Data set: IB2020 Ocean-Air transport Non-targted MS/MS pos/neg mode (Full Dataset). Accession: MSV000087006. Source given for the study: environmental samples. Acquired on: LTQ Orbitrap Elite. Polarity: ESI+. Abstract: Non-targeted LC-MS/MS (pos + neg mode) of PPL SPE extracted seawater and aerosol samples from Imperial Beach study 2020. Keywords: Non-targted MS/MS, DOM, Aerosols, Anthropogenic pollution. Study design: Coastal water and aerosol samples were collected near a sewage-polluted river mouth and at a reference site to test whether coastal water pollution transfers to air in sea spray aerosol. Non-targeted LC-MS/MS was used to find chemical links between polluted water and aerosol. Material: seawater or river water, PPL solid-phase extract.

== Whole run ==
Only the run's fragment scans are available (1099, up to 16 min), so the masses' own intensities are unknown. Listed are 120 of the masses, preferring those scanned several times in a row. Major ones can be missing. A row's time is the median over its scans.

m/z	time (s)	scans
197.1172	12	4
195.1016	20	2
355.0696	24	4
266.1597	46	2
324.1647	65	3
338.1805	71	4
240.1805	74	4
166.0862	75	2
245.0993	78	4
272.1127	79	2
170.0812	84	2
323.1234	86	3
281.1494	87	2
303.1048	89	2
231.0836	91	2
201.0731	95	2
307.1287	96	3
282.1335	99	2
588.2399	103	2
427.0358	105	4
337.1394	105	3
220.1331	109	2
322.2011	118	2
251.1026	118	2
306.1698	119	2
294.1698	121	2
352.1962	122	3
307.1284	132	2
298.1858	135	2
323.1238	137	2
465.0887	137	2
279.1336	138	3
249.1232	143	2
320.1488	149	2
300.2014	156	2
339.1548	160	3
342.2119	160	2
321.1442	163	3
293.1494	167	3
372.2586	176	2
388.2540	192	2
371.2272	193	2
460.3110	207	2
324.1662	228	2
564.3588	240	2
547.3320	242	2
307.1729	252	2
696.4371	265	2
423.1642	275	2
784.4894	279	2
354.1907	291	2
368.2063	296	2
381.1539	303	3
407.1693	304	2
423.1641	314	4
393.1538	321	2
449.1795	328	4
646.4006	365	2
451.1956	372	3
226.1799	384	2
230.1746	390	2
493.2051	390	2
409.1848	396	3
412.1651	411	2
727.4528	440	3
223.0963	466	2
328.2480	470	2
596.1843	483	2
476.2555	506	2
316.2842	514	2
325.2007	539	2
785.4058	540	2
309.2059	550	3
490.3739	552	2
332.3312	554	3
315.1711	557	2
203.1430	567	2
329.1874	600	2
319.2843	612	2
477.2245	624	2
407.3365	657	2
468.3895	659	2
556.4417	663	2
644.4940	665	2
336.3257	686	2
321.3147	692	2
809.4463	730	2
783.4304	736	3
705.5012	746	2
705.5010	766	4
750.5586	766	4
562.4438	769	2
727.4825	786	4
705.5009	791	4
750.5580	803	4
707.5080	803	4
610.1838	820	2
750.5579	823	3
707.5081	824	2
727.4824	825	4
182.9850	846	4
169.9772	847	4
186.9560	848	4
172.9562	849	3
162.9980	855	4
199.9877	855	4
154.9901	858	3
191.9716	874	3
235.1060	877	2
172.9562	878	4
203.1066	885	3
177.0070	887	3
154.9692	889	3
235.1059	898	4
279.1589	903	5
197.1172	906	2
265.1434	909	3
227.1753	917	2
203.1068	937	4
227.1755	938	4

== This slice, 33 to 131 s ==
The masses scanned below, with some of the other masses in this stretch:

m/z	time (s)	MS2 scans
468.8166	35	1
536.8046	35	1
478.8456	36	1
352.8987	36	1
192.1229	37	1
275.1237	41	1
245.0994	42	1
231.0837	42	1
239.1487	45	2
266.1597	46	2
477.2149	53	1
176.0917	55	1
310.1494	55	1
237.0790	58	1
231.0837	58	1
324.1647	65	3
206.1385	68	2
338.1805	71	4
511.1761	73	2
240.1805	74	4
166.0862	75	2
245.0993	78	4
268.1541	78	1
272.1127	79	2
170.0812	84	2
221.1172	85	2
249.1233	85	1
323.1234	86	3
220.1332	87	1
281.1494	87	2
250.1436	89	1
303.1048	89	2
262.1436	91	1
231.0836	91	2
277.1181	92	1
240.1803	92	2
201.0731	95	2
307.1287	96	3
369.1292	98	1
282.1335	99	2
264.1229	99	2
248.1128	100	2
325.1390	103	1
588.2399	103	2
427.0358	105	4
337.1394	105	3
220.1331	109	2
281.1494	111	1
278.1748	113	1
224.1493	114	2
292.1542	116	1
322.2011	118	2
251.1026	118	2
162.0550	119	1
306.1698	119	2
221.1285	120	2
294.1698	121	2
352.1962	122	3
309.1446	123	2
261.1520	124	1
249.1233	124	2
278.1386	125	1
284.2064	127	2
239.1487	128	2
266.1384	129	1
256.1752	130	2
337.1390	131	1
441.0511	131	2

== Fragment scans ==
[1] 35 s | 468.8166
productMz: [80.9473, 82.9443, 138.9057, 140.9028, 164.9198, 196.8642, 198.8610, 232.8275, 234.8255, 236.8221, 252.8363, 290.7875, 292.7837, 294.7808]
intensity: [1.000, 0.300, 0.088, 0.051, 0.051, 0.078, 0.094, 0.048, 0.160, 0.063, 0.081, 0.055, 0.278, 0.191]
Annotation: Likely inorganic or metal-containing ion.

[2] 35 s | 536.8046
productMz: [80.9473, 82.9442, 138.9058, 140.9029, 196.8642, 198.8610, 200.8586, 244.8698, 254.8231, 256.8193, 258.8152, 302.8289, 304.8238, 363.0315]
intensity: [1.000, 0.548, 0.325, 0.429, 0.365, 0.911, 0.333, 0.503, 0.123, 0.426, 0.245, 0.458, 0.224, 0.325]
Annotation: Likely inorganic or metal-containing ion.

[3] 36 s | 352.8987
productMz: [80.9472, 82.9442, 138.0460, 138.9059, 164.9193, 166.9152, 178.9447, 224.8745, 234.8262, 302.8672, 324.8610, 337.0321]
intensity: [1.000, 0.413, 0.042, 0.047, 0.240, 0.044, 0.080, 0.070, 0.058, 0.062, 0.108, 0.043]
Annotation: Likely inorganic or metal-containing ion.

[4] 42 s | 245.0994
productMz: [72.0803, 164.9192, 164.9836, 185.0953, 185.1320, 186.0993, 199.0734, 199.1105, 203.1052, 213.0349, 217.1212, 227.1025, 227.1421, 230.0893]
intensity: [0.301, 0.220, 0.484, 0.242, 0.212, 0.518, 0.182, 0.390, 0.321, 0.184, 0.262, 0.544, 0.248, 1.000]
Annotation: Low-mass fragments fit 72.0803 C4H10N+. No confident formula. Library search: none.

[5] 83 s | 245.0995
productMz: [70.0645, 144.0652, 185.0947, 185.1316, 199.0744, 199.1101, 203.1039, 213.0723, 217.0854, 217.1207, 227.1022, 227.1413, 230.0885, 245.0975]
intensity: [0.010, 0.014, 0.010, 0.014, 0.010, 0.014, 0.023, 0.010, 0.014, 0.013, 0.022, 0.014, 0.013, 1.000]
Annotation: Neutral losses: CH4O to 213.0723. Low-mass fragments fit 70.0645 C4H8N+. Often a marker: 70.0645 (proline immonium); isomers are possible. No confident formula. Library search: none.

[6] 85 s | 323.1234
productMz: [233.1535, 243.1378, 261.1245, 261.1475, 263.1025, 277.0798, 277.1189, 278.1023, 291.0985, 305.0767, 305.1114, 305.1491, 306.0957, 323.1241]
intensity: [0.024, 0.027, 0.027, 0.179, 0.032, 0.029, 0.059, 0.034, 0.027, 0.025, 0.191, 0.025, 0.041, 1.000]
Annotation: Neutral losses: NH3 to 306.0957, H2O to 305.1114, C2H6O to 277.0798. No confident formula. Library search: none.

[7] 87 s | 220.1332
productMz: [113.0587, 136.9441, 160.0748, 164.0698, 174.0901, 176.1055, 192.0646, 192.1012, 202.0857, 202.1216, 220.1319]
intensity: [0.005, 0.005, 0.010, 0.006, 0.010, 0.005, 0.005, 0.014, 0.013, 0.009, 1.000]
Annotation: C13H18NO2+; most likely C13H17NO2 as [M+H]+. No structure assigned.
Fragment ions:
220.1319 = C13H18NO2+ (precursor)
202.1216 = C13H16NO+
192.1012 = C11H14NO2+
176.1055 = C11H14NO+
174.0901 = C11H12NO+
164.0698 = C9H10NO2+
160.0748 = C10H10NO+
113.0587 = C6H9O2+

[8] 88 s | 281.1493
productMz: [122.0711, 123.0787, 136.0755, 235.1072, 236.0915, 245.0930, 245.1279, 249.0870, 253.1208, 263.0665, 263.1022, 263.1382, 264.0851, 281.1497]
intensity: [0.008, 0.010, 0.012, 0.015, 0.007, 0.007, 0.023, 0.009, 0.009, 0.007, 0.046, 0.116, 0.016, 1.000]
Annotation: Ion formula C14H21N2O4+; adduct and structure open. A better scan would help confirm this.
Fragment ions:
281.1497 = C14H21N2O4+ (precursor)
263.1382 = C14H19N2O3+
245.1279 = C14H17N2O2+
236.0915 = C12H14NO4+
235.1072 = C12H15N2O3+
136.0755 = C8H10NO+

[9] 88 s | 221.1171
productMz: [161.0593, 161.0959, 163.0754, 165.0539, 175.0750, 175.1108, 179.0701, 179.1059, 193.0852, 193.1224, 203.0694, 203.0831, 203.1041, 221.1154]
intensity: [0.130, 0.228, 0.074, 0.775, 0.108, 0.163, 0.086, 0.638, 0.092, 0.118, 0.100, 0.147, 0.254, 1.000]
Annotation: C13H17O3+; most likely C13H16O3 as [M+H]+. No structure assigned.
Fragment ions:
221.1154 = C13H17O3+ (precursor)
193.0852 = C11H13O3+
179.1059 = C11H15O2+
179.0701 = C10H11O3+
175.1108 = C12H15O+
175.0750 = C11H11O2+
165.0539 = C9H9O3+
163.0754 = C10H11O2+
161.0959 = C11H13O+
161.0593 = C10H9O2+

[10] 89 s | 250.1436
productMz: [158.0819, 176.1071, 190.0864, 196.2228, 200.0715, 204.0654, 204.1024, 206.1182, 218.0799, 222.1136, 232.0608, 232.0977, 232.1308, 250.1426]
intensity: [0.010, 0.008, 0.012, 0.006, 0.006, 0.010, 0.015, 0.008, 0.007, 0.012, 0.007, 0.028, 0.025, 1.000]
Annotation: Ion formula C14H20NO3+; adduct and structure open. This ion alone may not settle the call.

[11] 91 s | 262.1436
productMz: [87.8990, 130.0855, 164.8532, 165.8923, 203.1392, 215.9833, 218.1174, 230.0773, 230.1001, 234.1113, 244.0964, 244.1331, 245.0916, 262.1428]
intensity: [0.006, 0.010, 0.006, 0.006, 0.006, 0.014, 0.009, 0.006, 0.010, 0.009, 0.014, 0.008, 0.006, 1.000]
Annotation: Best ion formula, uncertain: C15H20NO3+.

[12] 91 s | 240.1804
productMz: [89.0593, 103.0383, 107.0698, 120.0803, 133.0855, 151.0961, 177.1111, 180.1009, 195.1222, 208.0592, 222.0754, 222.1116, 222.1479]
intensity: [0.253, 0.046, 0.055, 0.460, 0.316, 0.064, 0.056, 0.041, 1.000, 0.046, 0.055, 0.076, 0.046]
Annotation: Best ion formula, uncertain: C10H26NO5+.
Fragment ions:
195.1222 = C8H19O5+
177.1111 = C8H17O4+
151.0961 = C6H15O4+
107.0698 = C4H11O3+
103.0383 = C4H7O3+
89.0593 = C4H9O2+

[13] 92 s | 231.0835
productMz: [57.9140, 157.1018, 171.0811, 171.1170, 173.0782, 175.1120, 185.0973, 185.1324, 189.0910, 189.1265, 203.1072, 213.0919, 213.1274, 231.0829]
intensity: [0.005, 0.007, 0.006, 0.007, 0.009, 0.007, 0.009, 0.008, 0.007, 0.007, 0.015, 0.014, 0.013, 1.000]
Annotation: Ion formula C8H16NaO6+; adduct and structure open. This ion alone may not settle the call.

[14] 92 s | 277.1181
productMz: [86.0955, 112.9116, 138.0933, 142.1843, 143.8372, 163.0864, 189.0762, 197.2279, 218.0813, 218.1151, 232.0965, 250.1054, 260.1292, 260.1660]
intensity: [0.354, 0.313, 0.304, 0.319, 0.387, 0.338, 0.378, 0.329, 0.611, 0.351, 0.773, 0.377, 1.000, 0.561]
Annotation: Ion formula C14H17N2O4+; adduct and structure open. A better scan would help confirm this. Much of the strong signal is not assigned to this ion.

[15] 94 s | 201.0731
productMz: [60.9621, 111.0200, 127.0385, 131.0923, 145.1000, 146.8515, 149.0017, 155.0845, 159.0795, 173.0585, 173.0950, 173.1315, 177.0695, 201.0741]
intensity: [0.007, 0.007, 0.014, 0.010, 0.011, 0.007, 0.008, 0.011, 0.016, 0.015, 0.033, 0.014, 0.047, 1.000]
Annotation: Low-mass fragments fit 155.0845 C12H11+, 127.0385 C6H7O3+. No confident formula. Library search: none.

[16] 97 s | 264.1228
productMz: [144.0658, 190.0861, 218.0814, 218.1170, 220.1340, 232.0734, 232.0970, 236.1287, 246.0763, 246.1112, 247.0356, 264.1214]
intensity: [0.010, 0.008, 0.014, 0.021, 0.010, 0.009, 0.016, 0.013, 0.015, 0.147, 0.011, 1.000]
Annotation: Ion formula C14H18NO4+; adduct and structure open. A better scan would help confirm this.
Fragment ions:
264.1214 = C14H18NO4+ (precursor)
246.1112 = C14H16NO3+
218.1170 = C13H16NO2+
190.0861 = C11H12NO2+
144.0658 = C6H10NO3+

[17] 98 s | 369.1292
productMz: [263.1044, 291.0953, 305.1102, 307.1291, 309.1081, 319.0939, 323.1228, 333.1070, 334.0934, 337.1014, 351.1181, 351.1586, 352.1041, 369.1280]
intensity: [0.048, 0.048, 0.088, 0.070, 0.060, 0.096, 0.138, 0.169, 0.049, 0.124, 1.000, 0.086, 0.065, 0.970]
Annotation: C16H21N2O8+; most likely C16H20N2O8 as [M+H]+. No structure assigned.
Fragment ions:
369.1280 = C16H21N2O8+ (precursor)
351.1181 = C16H19N2O7+
337.1014 = C15H17N2O7+
333.1070 = C16H17N2O6+
323.1228 = C15H19N2O6+
291.0953 = C14H15N2O5+

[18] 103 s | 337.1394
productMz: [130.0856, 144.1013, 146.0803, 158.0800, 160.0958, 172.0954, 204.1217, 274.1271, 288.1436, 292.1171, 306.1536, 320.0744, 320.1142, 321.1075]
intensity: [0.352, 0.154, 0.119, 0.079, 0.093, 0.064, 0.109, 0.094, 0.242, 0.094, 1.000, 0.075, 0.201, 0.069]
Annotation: Best ion formula, uncertain: C16H21N2O6+. A better scan would help confirm this. Much of the strong signal is not assigned to this ion.

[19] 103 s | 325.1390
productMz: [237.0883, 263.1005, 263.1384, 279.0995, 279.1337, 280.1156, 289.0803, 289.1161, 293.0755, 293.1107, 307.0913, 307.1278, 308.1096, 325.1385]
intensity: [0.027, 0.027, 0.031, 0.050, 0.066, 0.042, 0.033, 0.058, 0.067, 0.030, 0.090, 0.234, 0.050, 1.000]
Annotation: C15H21N2O6+; most likely C15H20N2O6 as [M+H]+. No structure assigned.

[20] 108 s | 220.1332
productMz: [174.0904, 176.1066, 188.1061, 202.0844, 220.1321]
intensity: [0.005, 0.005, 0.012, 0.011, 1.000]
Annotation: C13H18NO2+; most likely C13H17NO2 as [M+H]+. No structure assigned.
Fragment ions:
220.1321 = C13H18NO2+ (precursor)
188.1061 = C12H14NO+
176.1066 = C11H14NO+
174.0904 = C11H12NO+
Structure candidates for C13H18NO2 [M]+, most likely first:
COC[N+](C)(C)c1ccc(C=CC=O)cc1 (0.15)
none of these (0.85)

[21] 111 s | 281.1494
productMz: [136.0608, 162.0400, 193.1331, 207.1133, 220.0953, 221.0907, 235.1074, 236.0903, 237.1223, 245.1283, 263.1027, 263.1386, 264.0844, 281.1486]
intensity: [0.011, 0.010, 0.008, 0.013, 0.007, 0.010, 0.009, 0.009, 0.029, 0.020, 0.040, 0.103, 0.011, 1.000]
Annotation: Best ion formula, uncertain: C14H21N2O4+. This ion alone may not settle the call.
Fragment ions:
281.1486 = C14H21N2O4+ (precursor)
263.1386 = C14H19N2O3+
237.1223 = C12H17N2O3+
236.0903 = C12H14NO4+
235.1074 = C12H15N2O3+
221.0907 = C11H13N2O3+
220.0953 = C12H14NO3+
193.1331 = C11H17N2O+
136.0608 = C4H10NO4+

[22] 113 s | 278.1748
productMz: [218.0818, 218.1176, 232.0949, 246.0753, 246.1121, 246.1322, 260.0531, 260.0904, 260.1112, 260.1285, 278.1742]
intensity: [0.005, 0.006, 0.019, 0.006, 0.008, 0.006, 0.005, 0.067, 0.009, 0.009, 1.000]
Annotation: Best ion formula, uncertain: C16H24NO3+. This spectrum alone may not be enough to confirm it.

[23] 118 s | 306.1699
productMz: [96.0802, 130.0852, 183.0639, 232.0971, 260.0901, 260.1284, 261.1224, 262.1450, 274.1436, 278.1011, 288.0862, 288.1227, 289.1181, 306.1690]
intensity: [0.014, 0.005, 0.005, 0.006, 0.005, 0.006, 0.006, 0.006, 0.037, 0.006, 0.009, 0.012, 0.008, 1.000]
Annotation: Best ion formula, uncertain: C17H24NO4+. A better scan would help confirm this.

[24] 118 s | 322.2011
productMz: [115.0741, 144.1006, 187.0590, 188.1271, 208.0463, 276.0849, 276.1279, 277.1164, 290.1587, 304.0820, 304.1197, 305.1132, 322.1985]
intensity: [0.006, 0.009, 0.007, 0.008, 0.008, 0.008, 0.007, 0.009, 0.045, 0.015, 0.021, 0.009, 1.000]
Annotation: Best ion formula, uncertain: C18H28NO4+. A better scan would help confirm this.

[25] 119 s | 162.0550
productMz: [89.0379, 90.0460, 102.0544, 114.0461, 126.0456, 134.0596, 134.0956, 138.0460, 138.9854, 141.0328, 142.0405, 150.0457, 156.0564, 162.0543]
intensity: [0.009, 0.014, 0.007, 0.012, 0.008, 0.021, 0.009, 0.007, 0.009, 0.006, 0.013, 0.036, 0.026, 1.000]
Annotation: Ion formula C9H8NO2+; adduct and structure open.

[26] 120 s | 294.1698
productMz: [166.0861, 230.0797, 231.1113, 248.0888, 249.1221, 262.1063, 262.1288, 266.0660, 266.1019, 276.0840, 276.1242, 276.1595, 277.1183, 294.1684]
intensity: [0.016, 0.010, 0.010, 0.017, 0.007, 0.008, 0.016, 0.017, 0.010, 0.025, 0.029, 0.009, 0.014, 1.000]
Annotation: Best ion formula, uncertain: C16H24NO4+. A better scan would help confirm this.

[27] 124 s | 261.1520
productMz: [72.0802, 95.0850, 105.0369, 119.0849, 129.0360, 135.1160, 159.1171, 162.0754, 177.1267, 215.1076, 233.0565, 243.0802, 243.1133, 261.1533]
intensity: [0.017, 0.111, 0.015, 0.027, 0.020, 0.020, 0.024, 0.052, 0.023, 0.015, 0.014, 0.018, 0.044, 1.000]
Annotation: Low-mass fragments fit 95.0850 C7H11+, 72.0802 C4H10N+. No confident formula. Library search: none.

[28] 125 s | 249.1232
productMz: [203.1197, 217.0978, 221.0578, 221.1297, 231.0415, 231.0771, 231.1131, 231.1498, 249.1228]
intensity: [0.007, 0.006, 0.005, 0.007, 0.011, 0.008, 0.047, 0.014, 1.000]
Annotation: Ion formula C13H17N2O3+; adduct and structure open. A better scan would help confirm this.

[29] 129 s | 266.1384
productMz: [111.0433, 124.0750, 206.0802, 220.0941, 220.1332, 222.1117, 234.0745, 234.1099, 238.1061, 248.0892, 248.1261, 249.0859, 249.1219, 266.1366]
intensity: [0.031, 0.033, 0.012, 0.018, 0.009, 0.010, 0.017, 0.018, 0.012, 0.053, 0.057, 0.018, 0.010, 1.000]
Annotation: Best ion formula, uncertain: C14H20NO4+.
Fragment ions:
266.1366 = C14H20NO4+ (precursor)
248.1261 = C14H18NO3+
238.1061 = C12H16NO4+
222.1117 = C12H16NO3+
206.0802 = C11H12NO3+
124.0750 = C7H10NO+
111.0433 = C6H7O2+

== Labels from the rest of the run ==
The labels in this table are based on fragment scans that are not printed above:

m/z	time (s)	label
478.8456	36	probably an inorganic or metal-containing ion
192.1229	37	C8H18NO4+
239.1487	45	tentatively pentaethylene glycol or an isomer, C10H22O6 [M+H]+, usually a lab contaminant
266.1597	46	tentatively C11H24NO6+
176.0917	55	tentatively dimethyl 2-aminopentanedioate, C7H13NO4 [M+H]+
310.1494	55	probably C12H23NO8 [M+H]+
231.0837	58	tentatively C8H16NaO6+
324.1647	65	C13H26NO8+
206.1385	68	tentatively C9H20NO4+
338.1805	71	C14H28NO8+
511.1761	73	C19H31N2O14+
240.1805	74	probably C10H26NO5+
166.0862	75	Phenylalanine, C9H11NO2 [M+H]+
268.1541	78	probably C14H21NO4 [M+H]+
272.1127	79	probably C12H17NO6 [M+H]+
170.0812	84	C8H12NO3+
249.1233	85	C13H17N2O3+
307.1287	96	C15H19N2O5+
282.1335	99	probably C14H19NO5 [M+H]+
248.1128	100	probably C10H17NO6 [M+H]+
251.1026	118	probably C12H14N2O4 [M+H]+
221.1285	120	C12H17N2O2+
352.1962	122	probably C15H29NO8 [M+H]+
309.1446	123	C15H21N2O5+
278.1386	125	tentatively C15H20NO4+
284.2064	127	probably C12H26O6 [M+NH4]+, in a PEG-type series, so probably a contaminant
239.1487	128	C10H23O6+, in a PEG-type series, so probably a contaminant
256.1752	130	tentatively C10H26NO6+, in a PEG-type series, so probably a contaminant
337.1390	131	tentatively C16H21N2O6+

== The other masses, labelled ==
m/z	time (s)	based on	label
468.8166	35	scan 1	probably an inorganic or metal-containing ion
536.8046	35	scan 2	probably an inorganic or metal-containing ion
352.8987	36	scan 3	probably an inorganic or metal-containing ion
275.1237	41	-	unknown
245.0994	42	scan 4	unknown
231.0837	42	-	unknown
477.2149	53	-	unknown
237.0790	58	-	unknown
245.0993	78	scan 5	unknown
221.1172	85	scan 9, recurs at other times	probably C13H16O3 [M+H]+ (perhaps background, or a peak's tail)
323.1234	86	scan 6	unknown
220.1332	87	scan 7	probably C13H17NO2 [M+H]+
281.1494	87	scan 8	probably C14H21N2O4+
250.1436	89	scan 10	probably C14H20NO3+
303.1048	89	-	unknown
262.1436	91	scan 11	tentatively C15H20NO3+
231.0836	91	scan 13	probably C8H16NaO6+
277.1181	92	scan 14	probably C14H17N2O4+ (the spectrum may be mixed)
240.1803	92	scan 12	tentatively C10H26NO5+
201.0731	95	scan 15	unknown
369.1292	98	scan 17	probably C16H20N2O8 [M+H]+
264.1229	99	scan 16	probably C14H18NO4+
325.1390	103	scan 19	probably C15H20N2O6 [M+H]+
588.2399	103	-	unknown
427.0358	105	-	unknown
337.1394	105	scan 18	tentatively C16H21N2O6+ (the spectrum may be mixed)
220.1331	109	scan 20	probably C13H17NO2 [M+H]+
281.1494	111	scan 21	tentatively C14H21N2O4+
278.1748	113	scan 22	tentatively C16H24NO3+
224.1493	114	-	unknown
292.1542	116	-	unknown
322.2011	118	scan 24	tentatively C18H28NO4+
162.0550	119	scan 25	probably C9H8NO2+
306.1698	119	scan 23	tentatively C17H24NO4+
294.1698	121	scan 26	tentatively C16H24NO4+
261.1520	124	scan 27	unknown
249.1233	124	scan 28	probably C13H17N2O3+
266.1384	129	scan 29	tentatively C14H20NO4+
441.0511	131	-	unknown